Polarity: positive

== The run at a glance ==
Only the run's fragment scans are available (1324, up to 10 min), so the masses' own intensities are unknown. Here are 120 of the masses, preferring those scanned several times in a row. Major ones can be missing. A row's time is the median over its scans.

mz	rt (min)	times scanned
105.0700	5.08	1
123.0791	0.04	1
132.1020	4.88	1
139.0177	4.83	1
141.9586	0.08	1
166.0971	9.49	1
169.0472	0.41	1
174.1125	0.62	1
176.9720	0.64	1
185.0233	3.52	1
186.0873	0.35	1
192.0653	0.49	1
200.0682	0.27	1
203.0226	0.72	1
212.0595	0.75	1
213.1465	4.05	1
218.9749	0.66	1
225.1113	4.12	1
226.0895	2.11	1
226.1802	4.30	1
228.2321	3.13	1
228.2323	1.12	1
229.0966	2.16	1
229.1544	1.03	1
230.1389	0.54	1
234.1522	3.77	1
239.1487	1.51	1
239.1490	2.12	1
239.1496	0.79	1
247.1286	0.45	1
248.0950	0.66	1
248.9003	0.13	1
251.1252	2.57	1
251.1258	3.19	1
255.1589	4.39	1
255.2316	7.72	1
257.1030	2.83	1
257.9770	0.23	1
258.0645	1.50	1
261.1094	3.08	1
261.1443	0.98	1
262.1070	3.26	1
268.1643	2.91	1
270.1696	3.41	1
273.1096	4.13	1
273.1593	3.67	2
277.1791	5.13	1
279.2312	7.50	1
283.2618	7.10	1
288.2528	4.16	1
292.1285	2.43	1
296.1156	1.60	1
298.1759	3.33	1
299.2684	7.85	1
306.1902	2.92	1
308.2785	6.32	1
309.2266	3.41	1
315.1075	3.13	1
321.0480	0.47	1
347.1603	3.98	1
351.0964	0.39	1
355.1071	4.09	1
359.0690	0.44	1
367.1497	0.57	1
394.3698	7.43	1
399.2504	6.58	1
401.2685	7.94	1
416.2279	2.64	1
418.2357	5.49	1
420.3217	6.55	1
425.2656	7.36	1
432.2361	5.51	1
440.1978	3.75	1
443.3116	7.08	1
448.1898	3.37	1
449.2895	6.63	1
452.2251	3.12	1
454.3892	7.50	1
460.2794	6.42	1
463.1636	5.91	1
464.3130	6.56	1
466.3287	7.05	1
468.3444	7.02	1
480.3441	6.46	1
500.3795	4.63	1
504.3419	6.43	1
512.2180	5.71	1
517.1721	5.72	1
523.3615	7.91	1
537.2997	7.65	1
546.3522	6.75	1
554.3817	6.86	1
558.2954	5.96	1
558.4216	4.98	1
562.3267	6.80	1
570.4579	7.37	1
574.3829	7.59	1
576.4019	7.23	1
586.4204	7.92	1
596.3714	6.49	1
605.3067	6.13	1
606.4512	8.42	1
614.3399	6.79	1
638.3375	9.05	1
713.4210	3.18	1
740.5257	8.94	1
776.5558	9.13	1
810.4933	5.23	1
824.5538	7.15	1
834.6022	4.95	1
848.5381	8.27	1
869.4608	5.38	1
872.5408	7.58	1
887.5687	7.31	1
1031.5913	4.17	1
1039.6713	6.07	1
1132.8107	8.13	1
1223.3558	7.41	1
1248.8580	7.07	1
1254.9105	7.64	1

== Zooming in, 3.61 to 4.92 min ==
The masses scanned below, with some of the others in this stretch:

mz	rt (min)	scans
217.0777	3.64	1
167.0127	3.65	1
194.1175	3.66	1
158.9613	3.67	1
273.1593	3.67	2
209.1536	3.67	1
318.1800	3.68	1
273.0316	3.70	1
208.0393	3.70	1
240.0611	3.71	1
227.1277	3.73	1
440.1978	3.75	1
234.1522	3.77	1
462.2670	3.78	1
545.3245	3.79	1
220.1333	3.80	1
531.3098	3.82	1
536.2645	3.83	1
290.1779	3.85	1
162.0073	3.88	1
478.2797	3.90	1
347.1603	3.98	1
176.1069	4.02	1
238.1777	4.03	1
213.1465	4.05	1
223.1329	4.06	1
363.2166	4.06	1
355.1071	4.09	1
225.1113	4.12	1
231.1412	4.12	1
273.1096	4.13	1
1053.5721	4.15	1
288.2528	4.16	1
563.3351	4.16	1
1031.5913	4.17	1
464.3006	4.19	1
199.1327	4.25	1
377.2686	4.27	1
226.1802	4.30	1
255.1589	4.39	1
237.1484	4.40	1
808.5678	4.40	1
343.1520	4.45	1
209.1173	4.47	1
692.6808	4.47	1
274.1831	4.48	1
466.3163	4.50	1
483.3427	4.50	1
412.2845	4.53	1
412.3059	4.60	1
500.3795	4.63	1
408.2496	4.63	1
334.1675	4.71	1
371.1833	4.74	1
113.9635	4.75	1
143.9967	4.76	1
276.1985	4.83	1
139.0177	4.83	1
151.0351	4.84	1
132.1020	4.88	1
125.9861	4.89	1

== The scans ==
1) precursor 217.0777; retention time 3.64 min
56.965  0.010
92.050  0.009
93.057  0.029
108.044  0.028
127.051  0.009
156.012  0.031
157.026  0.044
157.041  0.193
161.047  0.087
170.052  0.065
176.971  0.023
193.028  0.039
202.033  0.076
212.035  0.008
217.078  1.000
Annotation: Ion formula probably C13H14OP+.

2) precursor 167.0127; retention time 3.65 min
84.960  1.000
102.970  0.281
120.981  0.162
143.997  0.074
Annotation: Likely inorganic or metal-containing ion.

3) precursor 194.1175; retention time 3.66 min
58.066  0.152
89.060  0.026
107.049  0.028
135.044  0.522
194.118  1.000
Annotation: [M]+ of C11H16NO2; best candidate, uncertain: (4-carboxyphenyl)methyl-trimethylazanium, C[N+](C)(C)Cc1ccc(C(=O)O)cc1.
Peak assignments: m/z 58.066 C3H8N+; m/z 107.049 C7H7O+ (C4H9NO lost); m/z 135.044 C8H7O2+ (C3H9N lost); m/z 194.118 C11H16NO2+ precursor
Possible structures for C11H16NO2 [M]+ (probability): 0.58 (4-carboxyphenyl)methyl-trimethylazanium, C[N+](C)(C)Cc1ccc(C(=O)O)cc1; 0.06 (3-carboxyphenyl)methyl-trimethylazanium, C[N+](C)(C)Cc1cccc(C(=O)O)c1; 0.36 other

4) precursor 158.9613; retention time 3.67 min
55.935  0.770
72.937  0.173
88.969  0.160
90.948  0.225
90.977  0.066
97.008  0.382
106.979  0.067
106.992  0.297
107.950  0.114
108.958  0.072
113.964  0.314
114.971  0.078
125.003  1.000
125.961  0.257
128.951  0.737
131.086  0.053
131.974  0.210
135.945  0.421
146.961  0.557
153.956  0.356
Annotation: Likely salt cluster ion.

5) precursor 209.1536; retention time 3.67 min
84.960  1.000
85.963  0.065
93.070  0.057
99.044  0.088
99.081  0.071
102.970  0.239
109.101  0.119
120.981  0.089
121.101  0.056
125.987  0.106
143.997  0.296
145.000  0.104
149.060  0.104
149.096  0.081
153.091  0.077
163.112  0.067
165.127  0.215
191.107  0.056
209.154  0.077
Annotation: Ion formula C13H21O2+; adduct and structure open. A better scan would help confirm this. Some main peaks are unassigned, so the spectrum may be mixed.

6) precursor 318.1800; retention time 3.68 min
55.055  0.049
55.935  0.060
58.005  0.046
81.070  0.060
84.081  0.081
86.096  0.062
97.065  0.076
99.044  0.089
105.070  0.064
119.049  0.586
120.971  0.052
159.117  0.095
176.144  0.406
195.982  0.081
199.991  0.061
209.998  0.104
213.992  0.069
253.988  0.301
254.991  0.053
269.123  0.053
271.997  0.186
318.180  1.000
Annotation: Ion formula probably C15H25N3NaO3+. This ion alone may not settle the call.
Peak assignments: m/z 55.055 C4H7+; m/z 81.070 C6H9+; m/z 84.081 C5H10N+; m/z 86.096 C5H12N+; m/z 97.065 C6H9O+; m/z 99.044 C5H7O2+; m/z 105.070 C8H9+; m/z 119.049 C8H7O+; m/z 159.117 C12H15+; m/z 176.144 C12H18N+; m/z 318.180 C15H25N3NaO3+ precursor

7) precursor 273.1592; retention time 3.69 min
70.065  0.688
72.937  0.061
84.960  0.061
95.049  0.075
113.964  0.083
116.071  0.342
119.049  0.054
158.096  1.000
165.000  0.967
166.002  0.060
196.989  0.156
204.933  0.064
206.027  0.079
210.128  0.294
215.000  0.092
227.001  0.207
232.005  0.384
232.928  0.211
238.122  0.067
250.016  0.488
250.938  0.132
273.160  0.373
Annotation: Ion formula probably C16H21N2O2+.

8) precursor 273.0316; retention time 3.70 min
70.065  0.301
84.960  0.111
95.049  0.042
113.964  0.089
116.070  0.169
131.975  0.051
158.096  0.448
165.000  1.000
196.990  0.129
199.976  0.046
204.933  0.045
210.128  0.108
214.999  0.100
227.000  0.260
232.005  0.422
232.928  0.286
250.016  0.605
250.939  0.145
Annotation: Fragments with one fitting formula: 70.065 C4H8N+. Commonly read as 70.065 (proline immonium), though other structures fit.

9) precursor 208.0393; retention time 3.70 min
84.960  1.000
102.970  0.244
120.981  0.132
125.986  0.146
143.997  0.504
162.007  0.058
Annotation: Probably not a sample metabolite as such: calcium adduct ion, CaC7H10N3O2+.

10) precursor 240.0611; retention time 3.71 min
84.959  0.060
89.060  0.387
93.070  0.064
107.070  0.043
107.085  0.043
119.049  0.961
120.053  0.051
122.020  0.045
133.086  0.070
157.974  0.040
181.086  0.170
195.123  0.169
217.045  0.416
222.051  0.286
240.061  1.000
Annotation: Precursor loses H2O to 222.051. Fragments with one fitting formula: 89.060 C4H9O2+. Commonly read as 89.060 (polyethylene glycol unit), though other structures fit.

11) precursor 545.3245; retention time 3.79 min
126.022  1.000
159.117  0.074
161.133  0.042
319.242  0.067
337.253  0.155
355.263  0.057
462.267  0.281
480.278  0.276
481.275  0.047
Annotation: Ion formula probably C27H49N2O7S+.
Peak assignments: m/z 126.022 C2H8NO3S+; m/z 159.117 C12H15+; m/z 161.133 C12H17+; m/z 355.263 C24H35O2+; m/z 462.267 C26H40NO4S+; m/z 480.278 C26H42NO5S+; m/z 481.275 C25H41N2O5S+

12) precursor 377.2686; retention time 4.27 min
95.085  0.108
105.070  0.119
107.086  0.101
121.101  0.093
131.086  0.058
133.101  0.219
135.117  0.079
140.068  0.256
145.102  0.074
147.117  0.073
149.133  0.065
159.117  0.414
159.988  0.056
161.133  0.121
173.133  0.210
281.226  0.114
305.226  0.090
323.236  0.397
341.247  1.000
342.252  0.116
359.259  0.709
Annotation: Likely formula C23H36O4 ([M+H]+, ion C23H37O4+). Likely class: Steroids and steroid derivatives.
Peak assignments: m/z 95.085 C7H11+; m/z 105.070 C8H9+; m/z 107.086 C8H11+; m/z 121.101 C9H13+; m/z 131.086 C10H11+; m/z 133.101 C10H13+; m/z 135.117 C10H15+; m/z 145.102 C11H13+; m/z 147.117 C11H15+; m/z 149.133 C11H17+; m/z 159.117 C12H15+; m/z 161.133 C12H17+; m/z 173.133 C13H17+; m/z 281.226 C21H29+; m/z 305.226 C23H29+; m/z 323.236 C23H31O+ (3 H2O lost); m/z 341.247 C23H33O2+ (2 H2O lost); m/z 359.259 C23H35O3+ (H2O lost)

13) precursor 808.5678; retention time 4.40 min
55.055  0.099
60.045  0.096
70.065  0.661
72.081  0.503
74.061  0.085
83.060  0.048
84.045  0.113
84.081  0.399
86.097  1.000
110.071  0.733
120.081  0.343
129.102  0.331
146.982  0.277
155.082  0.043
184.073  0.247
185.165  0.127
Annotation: Fragments with one fitting formula: 129.102 C6H13N2O+, 120.081 C8H10N+, 110.071 C5H8N3+, 86.097 C5H12N+, 84.081 C5H10N+, 84.045 C4H6NO+, 74.061 C3H8NO+, 72.081 C4H10N+, 70.065 C4H8N+, 60.045 C2H6NO+, 55.055 C4H7+. Commonly read as 120.081 (phenylalanine immonium), 110.071 (histidine immonium), 84.081 (lysine or pipecolate immonium), though other structures fit.

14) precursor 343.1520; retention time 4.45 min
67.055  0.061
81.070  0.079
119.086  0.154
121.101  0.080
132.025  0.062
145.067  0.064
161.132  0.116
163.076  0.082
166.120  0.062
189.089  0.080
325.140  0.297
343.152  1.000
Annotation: Likely formula C18H24O5 ([M+Na]+, ion C18H24NaO5+).
Peak assignments: m/z 67.055 C5H7+; m/z 81.070 C6H9+; m/z 119.086 C9H11+; m/z 121.101 C9H13+; m/z 161.132 C12H17+; m/z 163.076 C10H11O2+; m/z 189.089 C10H14NaO2+; m/z 325.140 C18H22NaO4+ (H2O lost); m/z 343.152 C18H24NaO5+ precursor
Possible structures for C18H24O5 [M+Na]+ (probability): 0.29 a Zearalenol, CC1CCCC(O)CCCC=Cc2cc(O)cc(O)c2C(=O)O1; 0.71 other

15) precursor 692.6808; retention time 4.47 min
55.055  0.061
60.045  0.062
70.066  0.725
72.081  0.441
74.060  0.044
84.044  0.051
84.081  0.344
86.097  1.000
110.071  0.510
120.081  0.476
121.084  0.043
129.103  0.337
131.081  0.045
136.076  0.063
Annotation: Fragments with one fitting formula: 129.103 C6H13N2O+, 120.081 C8H10N+, 110.071 C5H8N3+, 86.097 C5H12N+, 84.081 C5H10N+, 84.044 C4H6NO+, 72.081 C4H10N+, 70.066 C4H8N+, 60.045 C2H6NO+, 55.055 C4H7+. Commonly read as 120.081 (phenylalanine immonium), 110.071 (histidine immonium), 86.097 (leucine or isoleucine immonium), though other structures fit. Ranked ion formulas (unconfirmed): C47H86N3+, score 0.15.

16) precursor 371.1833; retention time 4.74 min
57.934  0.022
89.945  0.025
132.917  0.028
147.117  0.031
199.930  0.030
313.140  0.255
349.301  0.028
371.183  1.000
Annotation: Ion formula probably C20H28NaO5+.
Peak assignments: m/z 147.117 C11H15+; m/z 313.140 C17H22NaO4+ (C3H6O lost); m/z 371.183 C20H28NaO5+ precursor

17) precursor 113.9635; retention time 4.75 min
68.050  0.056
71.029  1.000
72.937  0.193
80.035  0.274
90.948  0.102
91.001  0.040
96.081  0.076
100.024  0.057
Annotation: Probably not a sample metabolite as such: iron adduct ion, FeC2H4NO+. A better scan would help confirm this.

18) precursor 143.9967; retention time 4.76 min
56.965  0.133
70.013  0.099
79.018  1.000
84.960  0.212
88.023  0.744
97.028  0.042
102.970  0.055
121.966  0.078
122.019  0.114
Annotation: Likely inorganic or metal-containing ion. A better scan would help confirm this.

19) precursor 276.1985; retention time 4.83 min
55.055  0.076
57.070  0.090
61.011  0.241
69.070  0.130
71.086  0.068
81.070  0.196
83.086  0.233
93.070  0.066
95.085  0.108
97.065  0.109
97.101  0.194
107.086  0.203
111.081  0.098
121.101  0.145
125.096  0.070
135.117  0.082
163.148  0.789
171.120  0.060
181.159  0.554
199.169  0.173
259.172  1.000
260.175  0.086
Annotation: Precursor loses NH3 to 259.172. Ranked ion formulas (unconfirmed): C14H30NO2S+, score 0.78. The first would be C14H29NO2S as [M+H]+. If C14H30NO2S+: fragments: 259.172 C14H27O2S+, 199.169 C12H23O2+, 181.159 C12H21O+, 171.120 C10H19S+, 163.148 C12H19+, 135.117 C10H15+, 125.096 C8H13O+, 121.101 C9H13+, 111.081 C7H11O+, 107.086 C8H11+, 97.101 C7H13+, 97.065 C6H9O+, 95.085 C7H11+, 93.070 C7H9+, 83.086 C6H11+, 81.070 C6H9+, 71.086 C5H11+, 69.070 C5H9+, 61.011 C2H5S+, 57.070 C4H9+, 55.055 C4H7+.

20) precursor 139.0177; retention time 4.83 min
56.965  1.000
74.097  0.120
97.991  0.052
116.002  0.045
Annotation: Likely inorganic or metal-containing ion.

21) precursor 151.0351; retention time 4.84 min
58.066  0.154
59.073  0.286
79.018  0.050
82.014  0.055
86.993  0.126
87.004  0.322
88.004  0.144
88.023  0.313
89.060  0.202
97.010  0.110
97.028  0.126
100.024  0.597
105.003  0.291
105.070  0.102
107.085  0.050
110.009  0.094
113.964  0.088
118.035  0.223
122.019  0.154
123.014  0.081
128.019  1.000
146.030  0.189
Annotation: Probably not a sample metabolite as such: magnesium adduct ion, MgC5H7N2O2+.

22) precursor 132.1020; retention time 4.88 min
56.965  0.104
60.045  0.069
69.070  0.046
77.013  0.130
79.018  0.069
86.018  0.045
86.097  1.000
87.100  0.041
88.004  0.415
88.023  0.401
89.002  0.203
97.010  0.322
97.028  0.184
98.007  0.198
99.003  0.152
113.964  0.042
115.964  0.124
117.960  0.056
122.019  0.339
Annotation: Likely formula C6H13NO2 ([M+H]+, ion C6H14NO2+). Some main peaks are unassigned, so the spectrum may be mixed.

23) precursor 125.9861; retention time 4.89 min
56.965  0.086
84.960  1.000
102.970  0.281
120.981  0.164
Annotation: Probably not a sample metabolite as such: calcium adduct ion, CaC3H4NO2+.

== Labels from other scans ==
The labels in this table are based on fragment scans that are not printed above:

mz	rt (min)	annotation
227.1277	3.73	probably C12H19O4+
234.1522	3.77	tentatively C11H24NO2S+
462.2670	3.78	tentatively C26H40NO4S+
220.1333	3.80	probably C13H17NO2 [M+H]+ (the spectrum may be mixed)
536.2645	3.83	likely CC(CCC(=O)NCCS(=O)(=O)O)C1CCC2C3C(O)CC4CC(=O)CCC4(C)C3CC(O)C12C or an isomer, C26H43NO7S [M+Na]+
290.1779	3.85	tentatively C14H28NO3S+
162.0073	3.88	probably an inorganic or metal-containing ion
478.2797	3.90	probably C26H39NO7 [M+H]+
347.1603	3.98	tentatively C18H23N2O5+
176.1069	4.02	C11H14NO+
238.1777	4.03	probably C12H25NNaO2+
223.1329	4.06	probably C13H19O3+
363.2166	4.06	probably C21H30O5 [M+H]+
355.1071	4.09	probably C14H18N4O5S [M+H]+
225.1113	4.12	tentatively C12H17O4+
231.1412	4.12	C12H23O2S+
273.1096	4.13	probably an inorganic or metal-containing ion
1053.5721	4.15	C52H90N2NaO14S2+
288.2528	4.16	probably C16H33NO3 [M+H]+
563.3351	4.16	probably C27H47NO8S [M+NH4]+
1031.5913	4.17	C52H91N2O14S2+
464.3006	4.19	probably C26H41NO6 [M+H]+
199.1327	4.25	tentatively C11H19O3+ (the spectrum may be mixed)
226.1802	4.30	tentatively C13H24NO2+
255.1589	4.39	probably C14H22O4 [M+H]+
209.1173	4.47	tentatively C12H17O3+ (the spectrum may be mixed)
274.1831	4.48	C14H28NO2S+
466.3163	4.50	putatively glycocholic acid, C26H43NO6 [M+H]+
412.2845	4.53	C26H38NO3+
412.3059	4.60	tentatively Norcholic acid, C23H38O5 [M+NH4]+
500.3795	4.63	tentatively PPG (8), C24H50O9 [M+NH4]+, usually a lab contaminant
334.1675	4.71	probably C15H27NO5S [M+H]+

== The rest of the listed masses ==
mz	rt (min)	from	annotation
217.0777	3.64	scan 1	tentatively C13H14OP+
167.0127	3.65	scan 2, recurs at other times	probably an inorganic or metal-containing ion (perhaps background, or a peak's tail)
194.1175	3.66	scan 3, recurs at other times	tentatively (4-carboxyphenyl)methyl-trimethylazanium, C11H16NO2 [M]+, usually a lab contaminant (perhaps background, or a peak's tail)
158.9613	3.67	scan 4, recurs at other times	probably a salt cluster ion (perhaps background, or a peak's tail)
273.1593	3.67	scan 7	tentatively C16H21N2O2+
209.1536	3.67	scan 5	probably C13H21O2+ (the spectrum may be mixed)
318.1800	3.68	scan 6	tentatively C15H25N3NaO3+
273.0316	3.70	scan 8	unknown
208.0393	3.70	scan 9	probably a calcium adduct ion
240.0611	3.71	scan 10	unknown
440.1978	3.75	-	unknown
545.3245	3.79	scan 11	tentatively C27H49N2O7S+
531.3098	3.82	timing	probably [M+NH4]+ of the molecule that gives 536.2645 (C26H43NO7S)
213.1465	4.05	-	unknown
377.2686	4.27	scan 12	probably C23H36O4 [M+H]+
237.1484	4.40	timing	probably [M+H-H2O]+ of the molecule that gives 255.1589 (C14H22O4)
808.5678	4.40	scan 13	unknown
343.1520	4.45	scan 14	probably C18H24O5 [M+Na]+
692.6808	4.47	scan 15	unknown
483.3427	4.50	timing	probably [M+NH4]+ of the molecule that gives 466.3163 (putatively glycocholic acid)
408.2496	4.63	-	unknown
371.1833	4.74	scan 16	tentatively C20H28NaO5+
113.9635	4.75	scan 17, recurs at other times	probably an iron adduct ion (perhaps background, or a peak's tail)
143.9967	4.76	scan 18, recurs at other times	probably an inorganic or metal-containing ion (perhaps background, or a peak's tail)
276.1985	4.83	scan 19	unknown
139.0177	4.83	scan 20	probably an inorganic or metal-containing ion
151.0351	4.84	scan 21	probably a magnesium adduct ion
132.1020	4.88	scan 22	probably C6H13NO2 [M+H]+ (the spectrum may be mixed)
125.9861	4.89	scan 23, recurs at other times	probably a calcium adduct ion (perhaps background, or a peak's tail)

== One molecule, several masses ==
- At 3.83 min, 2 masses probably come from one molecule, likely CC(CCC(=O)NCCS(=O)(=O)O)C1CCC2C3C(O)CC4CC(=O)CCC4(C)C3CC(O)C12C or an isomer (C26H43NO7S): 536.2645 [M+Na]+ and 531.3098 [M+NH4]+.
- At 4.39 min, 2 masses probably come from one molecule, C14H22O4: 255.1589 [M+H]+ and 237.1484 [M+H-H2O]+.
- At 4.50 min, 2 masses probably come from one molecule, putatively glycocholic acid (C26H43NO6): 466.3163 [M+H]+ and 483.3427 [M+NH4]+.